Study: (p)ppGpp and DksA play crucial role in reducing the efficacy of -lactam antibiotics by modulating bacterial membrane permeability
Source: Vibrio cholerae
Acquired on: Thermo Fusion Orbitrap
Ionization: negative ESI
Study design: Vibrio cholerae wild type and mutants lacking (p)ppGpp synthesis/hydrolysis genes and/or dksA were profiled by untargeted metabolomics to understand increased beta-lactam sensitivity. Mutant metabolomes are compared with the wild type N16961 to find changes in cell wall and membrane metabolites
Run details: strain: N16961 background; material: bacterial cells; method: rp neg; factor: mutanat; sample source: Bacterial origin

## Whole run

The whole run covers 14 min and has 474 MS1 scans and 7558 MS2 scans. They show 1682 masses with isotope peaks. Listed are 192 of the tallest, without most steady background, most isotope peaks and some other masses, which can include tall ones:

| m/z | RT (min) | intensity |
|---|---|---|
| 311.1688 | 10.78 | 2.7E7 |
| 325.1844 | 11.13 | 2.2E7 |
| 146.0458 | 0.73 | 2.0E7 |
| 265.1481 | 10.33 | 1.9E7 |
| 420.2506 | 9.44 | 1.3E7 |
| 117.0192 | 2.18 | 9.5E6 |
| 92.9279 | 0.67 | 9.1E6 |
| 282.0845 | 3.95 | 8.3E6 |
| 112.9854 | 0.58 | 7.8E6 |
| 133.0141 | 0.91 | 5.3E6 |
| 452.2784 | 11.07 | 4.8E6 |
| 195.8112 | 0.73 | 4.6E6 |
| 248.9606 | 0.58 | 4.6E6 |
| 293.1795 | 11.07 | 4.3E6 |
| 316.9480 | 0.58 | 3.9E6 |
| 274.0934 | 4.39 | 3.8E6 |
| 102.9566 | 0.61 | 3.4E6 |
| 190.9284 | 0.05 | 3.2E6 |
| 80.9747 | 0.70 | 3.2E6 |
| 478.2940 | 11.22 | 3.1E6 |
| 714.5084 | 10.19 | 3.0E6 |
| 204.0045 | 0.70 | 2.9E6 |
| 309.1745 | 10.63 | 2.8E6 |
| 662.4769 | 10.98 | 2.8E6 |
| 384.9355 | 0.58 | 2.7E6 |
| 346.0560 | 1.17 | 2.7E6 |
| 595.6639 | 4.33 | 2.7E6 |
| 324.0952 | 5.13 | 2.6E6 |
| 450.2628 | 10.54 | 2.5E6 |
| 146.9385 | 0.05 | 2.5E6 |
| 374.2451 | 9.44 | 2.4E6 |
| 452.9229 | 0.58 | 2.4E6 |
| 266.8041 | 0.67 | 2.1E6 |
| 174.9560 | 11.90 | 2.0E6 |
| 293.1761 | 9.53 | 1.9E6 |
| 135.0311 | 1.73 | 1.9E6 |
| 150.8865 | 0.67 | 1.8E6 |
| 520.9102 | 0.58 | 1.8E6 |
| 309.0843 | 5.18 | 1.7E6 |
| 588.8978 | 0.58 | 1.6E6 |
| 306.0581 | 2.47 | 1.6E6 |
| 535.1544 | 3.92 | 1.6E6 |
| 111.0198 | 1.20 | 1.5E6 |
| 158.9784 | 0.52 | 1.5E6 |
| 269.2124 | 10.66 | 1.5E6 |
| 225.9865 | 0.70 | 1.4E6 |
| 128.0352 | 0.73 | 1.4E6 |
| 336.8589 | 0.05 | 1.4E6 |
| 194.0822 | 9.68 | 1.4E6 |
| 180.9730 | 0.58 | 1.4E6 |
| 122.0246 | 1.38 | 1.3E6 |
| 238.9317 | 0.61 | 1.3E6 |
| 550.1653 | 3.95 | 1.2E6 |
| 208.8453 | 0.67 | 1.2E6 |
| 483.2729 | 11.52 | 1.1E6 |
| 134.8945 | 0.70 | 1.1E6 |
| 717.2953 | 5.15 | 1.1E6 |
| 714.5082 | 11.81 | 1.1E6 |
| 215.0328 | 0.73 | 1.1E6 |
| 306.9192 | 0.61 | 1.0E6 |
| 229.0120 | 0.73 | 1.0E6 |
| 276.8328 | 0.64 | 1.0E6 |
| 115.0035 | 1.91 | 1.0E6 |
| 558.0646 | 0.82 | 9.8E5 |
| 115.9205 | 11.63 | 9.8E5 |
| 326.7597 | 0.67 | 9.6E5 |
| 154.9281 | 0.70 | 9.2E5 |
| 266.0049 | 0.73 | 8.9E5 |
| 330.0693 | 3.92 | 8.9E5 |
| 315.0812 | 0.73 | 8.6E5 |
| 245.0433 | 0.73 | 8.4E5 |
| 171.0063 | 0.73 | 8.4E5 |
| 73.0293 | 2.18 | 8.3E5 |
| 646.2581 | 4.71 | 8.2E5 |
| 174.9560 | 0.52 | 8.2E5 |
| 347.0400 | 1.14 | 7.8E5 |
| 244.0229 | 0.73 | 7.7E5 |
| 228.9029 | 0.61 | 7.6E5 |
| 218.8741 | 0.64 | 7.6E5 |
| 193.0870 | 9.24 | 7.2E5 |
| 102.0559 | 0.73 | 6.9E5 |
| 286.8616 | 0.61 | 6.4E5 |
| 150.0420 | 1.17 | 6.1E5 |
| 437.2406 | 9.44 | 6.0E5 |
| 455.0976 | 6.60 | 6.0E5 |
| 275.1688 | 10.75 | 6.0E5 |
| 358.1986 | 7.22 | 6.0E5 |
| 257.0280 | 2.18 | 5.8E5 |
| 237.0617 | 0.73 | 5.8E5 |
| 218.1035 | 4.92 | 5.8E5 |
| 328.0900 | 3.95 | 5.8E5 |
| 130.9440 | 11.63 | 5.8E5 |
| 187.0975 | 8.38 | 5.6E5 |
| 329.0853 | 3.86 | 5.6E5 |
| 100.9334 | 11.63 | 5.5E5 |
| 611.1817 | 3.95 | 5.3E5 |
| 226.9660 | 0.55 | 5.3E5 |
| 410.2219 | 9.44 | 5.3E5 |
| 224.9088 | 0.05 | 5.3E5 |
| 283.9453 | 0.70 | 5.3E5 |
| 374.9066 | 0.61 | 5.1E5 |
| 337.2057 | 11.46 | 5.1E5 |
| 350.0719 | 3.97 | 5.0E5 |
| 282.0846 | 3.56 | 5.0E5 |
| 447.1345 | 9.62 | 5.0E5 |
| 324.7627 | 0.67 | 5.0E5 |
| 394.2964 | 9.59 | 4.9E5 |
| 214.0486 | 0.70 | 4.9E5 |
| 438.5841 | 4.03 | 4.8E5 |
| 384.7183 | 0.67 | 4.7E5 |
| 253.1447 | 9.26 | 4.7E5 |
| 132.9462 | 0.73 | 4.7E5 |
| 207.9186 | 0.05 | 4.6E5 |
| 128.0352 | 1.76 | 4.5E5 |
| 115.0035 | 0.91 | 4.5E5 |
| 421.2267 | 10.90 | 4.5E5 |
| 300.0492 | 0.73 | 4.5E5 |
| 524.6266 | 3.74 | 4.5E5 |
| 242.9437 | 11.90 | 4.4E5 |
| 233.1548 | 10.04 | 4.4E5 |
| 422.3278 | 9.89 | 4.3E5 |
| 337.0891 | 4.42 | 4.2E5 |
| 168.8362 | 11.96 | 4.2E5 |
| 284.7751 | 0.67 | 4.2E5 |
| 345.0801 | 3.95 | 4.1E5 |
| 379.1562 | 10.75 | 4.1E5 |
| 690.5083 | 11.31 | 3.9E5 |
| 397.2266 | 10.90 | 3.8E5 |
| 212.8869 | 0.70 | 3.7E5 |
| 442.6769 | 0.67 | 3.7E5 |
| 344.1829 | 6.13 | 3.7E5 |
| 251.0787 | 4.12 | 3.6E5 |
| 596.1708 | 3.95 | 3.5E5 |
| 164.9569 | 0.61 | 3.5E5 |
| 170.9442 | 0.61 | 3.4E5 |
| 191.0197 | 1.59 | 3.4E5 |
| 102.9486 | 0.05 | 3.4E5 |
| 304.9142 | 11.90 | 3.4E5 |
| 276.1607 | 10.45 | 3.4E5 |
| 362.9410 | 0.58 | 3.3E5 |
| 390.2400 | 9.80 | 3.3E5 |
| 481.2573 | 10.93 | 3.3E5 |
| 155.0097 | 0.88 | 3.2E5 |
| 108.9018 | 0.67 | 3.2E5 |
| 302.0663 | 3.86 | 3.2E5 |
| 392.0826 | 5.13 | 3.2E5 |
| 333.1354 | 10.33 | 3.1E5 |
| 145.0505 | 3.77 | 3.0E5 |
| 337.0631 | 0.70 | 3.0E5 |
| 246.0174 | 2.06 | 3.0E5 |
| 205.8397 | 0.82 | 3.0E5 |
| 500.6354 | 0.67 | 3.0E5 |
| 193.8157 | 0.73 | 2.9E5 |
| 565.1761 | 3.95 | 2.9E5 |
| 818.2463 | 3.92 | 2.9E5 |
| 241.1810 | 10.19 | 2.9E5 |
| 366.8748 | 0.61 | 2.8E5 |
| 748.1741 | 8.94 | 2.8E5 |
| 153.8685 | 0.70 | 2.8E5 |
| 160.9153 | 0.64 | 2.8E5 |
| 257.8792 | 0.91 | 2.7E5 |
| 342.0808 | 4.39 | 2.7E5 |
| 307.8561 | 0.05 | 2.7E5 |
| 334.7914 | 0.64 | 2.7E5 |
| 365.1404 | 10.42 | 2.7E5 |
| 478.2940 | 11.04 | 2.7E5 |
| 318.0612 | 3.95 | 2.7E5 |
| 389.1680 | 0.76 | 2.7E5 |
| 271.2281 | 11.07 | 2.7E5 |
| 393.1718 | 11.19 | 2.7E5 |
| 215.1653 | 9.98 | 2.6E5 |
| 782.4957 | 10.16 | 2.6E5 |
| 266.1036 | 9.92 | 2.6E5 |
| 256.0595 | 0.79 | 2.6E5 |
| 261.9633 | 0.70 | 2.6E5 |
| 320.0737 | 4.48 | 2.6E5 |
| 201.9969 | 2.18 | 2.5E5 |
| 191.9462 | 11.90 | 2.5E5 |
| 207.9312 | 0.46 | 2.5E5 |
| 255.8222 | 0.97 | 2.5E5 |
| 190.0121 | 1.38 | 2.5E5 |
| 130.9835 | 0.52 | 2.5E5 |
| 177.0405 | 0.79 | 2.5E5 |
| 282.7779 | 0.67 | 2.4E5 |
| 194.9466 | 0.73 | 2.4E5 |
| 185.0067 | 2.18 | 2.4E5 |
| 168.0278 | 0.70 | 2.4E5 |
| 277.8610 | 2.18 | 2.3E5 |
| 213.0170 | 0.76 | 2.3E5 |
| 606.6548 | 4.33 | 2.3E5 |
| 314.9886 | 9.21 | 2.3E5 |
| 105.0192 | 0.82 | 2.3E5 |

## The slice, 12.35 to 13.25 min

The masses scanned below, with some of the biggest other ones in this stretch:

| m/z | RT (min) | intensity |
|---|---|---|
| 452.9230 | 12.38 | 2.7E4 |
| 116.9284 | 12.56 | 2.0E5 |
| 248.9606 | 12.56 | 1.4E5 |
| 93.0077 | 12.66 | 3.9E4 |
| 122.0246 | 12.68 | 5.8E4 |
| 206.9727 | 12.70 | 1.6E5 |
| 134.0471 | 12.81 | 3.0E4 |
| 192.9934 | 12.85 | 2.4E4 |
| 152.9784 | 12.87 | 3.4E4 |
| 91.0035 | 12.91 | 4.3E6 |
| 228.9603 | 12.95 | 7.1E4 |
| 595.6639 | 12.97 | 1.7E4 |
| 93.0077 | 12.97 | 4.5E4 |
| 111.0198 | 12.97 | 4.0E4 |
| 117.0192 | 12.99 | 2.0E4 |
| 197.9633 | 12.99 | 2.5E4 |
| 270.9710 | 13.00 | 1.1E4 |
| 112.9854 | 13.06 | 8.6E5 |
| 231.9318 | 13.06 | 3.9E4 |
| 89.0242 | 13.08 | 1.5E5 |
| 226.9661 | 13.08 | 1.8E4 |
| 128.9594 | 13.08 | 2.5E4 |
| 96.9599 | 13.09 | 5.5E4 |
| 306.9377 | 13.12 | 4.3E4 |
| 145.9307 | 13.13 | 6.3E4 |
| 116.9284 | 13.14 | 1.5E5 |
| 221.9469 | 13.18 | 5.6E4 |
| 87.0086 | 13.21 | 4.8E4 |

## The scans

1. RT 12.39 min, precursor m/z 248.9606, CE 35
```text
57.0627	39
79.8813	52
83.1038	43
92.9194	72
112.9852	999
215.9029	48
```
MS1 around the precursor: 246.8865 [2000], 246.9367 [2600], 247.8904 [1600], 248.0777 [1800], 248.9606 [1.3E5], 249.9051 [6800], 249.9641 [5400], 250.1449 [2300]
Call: Likely inorganic or metal-containing ion.

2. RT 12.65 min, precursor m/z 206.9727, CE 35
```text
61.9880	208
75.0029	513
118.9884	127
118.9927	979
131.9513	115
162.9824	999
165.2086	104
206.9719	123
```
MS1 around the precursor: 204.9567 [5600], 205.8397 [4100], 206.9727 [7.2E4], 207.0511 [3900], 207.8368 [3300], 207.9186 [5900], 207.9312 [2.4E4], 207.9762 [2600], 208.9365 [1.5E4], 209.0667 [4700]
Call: Likely inorganic or metal-containing ion. A better scan would help confirm this.

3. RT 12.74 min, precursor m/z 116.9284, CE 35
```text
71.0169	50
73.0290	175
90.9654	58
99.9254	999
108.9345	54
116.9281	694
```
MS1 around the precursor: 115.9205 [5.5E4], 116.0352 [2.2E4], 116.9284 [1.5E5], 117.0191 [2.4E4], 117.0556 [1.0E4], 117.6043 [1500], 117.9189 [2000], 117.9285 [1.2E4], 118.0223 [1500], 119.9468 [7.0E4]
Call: Likely inorganic or metal-containing ion.

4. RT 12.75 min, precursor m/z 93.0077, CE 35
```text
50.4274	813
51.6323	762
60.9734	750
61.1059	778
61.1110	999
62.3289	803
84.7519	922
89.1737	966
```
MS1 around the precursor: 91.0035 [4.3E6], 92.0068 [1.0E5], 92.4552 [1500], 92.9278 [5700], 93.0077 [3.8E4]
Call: Likely inorganic or metal-containing ion. A better scan would help confirm this.

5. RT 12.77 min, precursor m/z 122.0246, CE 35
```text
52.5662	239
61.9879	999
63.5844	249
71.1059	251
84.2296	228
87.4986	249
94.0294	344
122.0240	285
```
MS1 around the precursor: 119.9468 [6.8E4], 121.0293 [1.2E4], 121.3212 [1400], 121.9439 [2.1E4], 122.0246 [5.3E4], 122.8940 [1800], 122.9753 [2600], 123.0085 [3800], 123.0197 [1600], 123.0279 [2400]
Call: Tentative composition C6H4NO2-. Some main peaks are unassigned, so the spectrum may be mixed.

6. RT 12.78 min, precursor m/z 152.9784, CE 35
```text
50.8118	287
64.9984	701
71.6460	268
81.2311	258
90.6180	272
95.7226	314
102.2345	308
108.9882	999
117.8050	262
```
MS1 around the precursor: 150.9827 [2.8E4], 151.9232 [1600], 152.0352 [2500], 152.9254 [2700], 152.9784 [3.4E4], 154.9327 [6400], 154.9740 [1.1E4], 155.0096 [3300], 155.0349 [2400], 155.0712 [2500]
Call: Likely inorganic or metal-containing ion.

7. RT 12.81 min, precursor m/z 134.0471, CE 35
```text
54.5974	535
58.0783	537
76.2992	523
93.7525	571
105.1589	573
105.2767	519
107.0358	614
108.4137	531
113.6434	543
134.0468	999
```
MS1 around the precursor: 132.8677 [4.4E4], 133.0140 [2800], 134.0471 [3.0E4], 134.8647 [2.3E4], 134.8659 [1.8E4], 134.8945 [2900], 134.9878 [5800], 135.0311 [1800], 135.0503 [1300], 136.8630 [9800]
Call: Ion formula C5H4N5-; adduct and structure open. A better scan would help confirm this. Some main peaks are unassigned, so the spectrum may be mixed.

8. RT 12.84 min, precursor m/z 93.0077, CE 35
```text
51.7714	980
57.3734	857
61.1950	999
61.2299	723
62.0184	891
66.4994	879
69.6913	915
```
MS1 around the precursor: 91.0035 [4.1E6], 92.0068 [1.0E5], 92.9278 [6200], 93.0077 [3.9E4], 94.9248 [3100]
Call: Likely inorganic or metal-containing ion. A better scan would help confirm this.

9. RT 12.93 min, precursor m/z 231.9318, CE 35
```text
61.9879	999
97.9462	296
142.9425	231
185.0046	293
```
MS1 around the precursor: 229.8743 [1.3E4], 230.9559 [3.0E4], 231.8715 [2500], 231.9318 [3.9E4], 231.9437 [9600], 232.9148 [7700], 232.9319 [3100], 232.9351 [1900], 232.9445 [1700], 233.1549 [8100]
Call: Likely inorganic or metal-containing ion.

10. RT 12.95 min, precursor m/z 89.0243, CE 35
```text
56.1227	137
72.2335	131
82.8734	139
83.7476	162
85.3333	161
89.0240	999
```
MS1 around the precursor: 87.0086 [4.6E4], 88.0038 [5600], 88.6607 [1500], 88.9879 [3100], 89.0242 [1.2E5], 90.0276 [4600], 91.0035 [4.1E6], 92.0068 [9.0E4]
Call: Ion formula C3H5O3-; adduct and structure open. A better scan would help confirm this.

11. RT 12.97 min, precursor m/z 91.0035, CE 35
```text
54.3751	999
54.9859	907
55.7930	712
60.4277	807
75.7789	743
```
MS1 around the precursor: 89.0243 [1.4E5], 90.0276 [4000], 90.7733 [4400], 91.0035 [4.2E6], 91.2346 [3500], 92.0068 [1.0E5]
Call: Likely inorganic or metal-containing ion. A better scan would help confirm this.

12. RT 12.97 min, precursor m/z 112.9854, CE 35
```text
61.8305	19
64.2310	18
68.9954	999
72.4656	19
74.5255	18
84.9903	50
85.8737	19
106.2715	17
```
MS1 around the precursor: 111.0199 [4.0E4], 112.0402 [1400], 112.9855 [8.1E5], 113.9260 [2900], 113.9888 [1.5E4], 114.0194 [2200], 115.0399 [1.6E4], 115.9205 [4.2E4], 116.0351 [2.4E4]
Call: Tentatively Trifluoroacetic acid, O=C(O)C(F)(F)F (C2HF3O2, [M-H]-).
Assigned peaks: 68.9954 CF3- (loss of CO2); 84.9903 CF3O- (loss of CO)
Possible structures for C2HF3O2 [M-H]- (probability): Trifluoroacetic acid, O=C(O)C(F)(F)F 0.57; other 0.43

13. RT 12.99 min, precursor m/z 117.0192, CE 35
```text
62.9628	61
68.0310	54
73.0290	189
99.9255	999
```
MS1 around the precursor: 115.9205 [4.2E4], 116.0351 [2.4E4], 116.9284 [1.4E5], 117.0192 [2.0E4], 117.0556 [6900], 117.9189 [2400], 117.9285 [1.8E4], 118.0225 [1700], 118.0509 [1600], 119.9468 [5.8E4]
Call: Likely inorganic or metal-containing ion. The spectrum may be mixed.

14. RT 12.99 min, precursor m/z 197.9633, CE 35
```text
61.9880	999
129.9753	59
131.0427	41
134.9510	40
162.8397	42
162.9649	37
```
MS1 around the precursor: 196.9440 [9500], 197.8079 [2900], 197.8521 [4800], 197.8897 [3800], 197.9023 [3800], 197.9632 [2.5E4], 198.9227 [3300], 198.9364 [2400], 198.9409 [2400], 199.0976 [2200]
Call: Reads as salt cluster ion (C2H2NO7Na2-).

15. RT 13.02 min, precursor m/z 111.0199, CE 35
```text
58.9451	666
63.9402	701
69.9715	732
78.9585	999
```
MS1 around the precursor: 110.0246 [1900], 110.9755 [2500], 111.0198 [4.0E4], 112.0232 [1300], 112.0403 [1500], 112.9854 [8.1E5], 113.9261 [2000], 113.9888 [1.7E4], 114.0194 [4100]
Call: Likely inorganic or metal-containing ion.

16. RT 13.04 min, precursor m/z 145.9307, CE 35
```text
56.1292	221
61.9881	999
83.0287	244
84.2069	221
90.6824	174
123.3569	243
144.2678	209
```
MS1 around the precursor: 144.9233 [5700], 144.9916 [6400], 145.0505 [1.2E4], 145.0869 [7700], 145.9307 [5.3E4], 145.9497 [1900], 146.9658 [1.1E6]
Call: Likely inorganic or metal-containing ion. A better scan would help confirm this.

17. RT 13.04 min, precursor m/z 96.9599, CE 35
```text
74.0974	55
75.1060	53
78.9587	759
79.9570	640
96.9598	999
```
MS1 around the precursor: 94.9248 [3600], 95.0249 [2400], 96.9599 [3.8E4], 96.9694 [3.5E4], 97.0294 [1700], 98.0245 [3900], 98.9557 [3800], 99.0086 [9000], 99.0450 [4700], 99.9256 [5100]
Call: Likely inorganic or metal-containing ion. The spectrum may be mixed.

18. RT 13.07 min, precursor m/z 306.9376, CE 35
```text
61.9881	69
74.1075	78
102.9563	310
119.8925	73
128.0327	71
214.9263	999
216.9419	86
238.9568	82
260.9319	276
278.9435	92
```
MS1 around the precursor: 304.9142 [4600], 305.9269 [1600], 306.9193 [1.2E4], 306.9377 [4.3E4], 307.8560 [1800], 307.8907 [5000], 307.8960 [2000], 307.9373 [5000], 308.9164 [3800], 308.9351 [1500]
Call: Likely inorganic or metal-containing ion.

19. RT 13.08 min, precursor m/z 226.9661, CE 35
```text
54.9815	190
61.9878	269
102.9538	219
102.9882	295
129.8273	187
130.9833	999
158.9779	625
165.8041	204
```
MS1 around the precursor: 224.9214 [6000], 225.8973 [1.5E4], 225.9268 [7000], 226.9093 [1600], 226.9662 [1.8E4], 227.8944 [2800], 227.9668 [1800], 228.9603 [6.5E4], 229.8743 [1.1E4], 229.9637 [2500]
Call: Likely inorganic or metal-containing ion.

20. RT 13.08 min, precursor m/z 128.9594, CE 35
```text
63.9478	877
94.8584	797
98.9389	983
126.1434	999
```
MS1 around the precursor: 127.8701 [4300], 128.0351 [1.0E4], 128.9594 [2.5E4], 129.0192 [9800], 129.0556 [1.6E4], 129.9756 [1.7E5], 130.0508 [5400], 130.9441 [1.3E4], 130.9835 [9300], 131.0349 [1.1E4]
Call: Likely inorganic or metal-containing ion. The spectrum may be mixed.

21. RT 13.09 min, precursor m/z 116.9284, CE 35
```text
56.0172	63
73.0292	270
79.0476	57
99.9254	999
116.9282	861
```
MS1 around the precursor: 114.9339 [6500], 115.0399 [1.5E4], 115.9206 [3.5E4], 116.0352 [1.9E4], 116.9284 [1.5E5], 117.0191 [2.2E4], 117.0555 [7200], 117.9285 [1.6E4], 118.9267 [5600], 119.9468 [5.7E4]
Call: Likely inorganic or metal-containing ion. A better scan would help confirm this.

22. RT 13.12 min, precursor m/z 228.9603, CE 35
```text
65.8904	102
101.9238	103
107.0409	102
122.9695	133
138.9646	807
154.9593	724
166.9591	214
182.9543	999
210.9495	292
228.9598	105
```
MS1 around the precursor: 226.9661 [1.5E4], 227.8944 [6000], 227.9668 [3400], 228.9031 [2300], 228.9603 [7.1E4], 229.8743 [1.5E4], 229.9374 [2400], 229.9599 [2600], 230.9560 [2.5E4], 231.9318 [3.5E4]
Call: Likely inorganic or metal-containing ion.

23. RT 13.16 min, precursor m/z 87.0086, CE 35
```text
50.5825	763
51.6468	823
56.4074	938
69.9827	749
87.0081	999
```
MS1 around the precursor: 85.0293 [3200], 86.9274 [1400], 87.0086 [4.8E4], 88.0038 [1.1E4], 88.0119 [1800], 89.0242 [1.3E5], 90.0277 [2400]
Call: Ion formula C3H3O3-; adduct and structure open. May be an in-source fragment. Some main peaks are unassigned, so the spectrum may be mixed.

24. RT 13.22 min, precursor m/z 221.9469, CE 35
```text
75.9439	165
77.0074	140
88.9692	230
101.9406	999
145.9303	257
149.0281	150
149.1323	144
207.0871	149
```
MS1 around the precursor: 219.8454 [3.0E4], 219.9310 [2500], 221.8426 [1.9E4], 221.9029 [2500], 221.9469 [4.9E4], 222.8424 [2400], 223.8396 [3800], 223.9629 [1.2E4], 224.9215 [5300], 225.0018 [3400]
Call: Likely inorganic or metal-containing ion.

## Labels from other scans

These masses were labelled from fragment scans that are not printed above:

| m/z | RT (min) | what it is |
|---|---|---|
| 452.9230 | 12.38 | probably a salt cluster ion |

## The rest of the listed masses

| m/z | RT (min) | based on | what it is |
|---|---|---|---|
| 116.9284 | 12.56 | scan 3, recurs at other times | probably an inorganic or metal-containing ion (perhaps background, or a peak's tail) |
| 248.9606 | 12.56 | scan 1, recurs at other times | probably an inorganic or metal-containing ion (perhaps background, or a peak's tail) |
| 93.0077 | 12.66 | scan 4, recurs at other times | probably an inorganic or metal-containing ion (perhaps background, or a peak's tail) |
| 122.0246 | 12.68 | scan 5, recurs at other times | tentatively C6H4NO2- (the spectrum may be mixed) (perhaps background, or a peak's tail) |
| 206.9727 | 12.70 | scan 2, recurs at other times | probably an inorganic or metal-containing ion (perhaps background, or a peak's tail) |
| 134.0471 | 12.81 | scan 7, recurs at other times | probably C5H4N5- (the spectrum may be mixed) (perhaps background, or a peak's tail) |
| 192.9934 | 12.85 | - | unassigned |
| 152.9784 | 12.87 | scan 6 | probably an inorganic or metal-containing ion |
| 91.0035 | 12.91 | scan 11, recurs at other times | probably an inorganic or metal-containing ion (perhaps background, or a peak's tail) |
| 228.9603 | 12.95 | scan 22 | probably an inorganic or metal-containing ion |
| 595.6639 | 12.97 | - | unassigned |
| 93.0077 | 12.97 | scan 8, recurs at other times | probably an inorganic or metal-containing ion (perhaps background, or a peak's tail) |
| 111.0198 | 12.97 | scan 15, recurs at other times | probably an inorganic or metal-containing ion (perhaps background, or a peak's tail) |
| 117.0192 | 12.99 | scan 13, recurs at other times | probably an inorganic or metal-containing ion (perhaps background, or a peak's tail) |
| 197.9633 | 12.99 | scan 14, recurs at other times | probably a salt cluster ion (perhaps background, or a peak's tail) |
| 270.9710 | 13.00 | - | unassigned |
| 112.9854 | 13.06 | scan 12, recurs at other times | tentatively Trifluoroacetic acid, C2HF3O2 [M-H]-, usually a lab contaminant (perhaps background, or a peak's tail) |
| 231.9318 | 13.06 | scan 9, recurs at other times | probably an inorganic or metal-containing ion (perhaps background, or a peak's tail) |
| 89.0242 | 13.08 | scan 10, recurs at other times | probably C3H5O3- (perhaps background, or a peak's tail) |
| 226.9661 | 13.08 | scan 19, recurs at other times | probably an inorganic or metal-containing ion (perhaps background, or a peak's tail) |
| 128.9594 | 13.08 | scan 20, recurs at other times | probably an inorganic or metal-containing ion (perhaps background, or a peak's tail) |
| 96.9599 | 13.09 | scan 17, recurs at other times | probably an inorganic or metal-containing ion (perhaps background, or a peak's tail) |
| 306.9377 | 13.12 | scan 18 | probably an inorganic or metal-containing ion |
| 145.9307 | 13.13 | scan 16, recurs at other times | probably an inorganic or metal-containing ion (perhaps background, or a peak's tail) |
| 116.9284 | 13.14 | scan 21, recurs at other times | probably an inorganic or metal-containing ion (perhaps background, or a peak's tail) |
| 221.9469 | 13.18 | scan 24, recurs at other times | probably an inorganic or metal-containing ion (perhaps background, or a peak's tail) |
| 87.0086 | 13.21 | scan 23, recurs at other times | probably C3H3O3- (the spectrum may be mixed) (perhaps background, or a peak's tail) |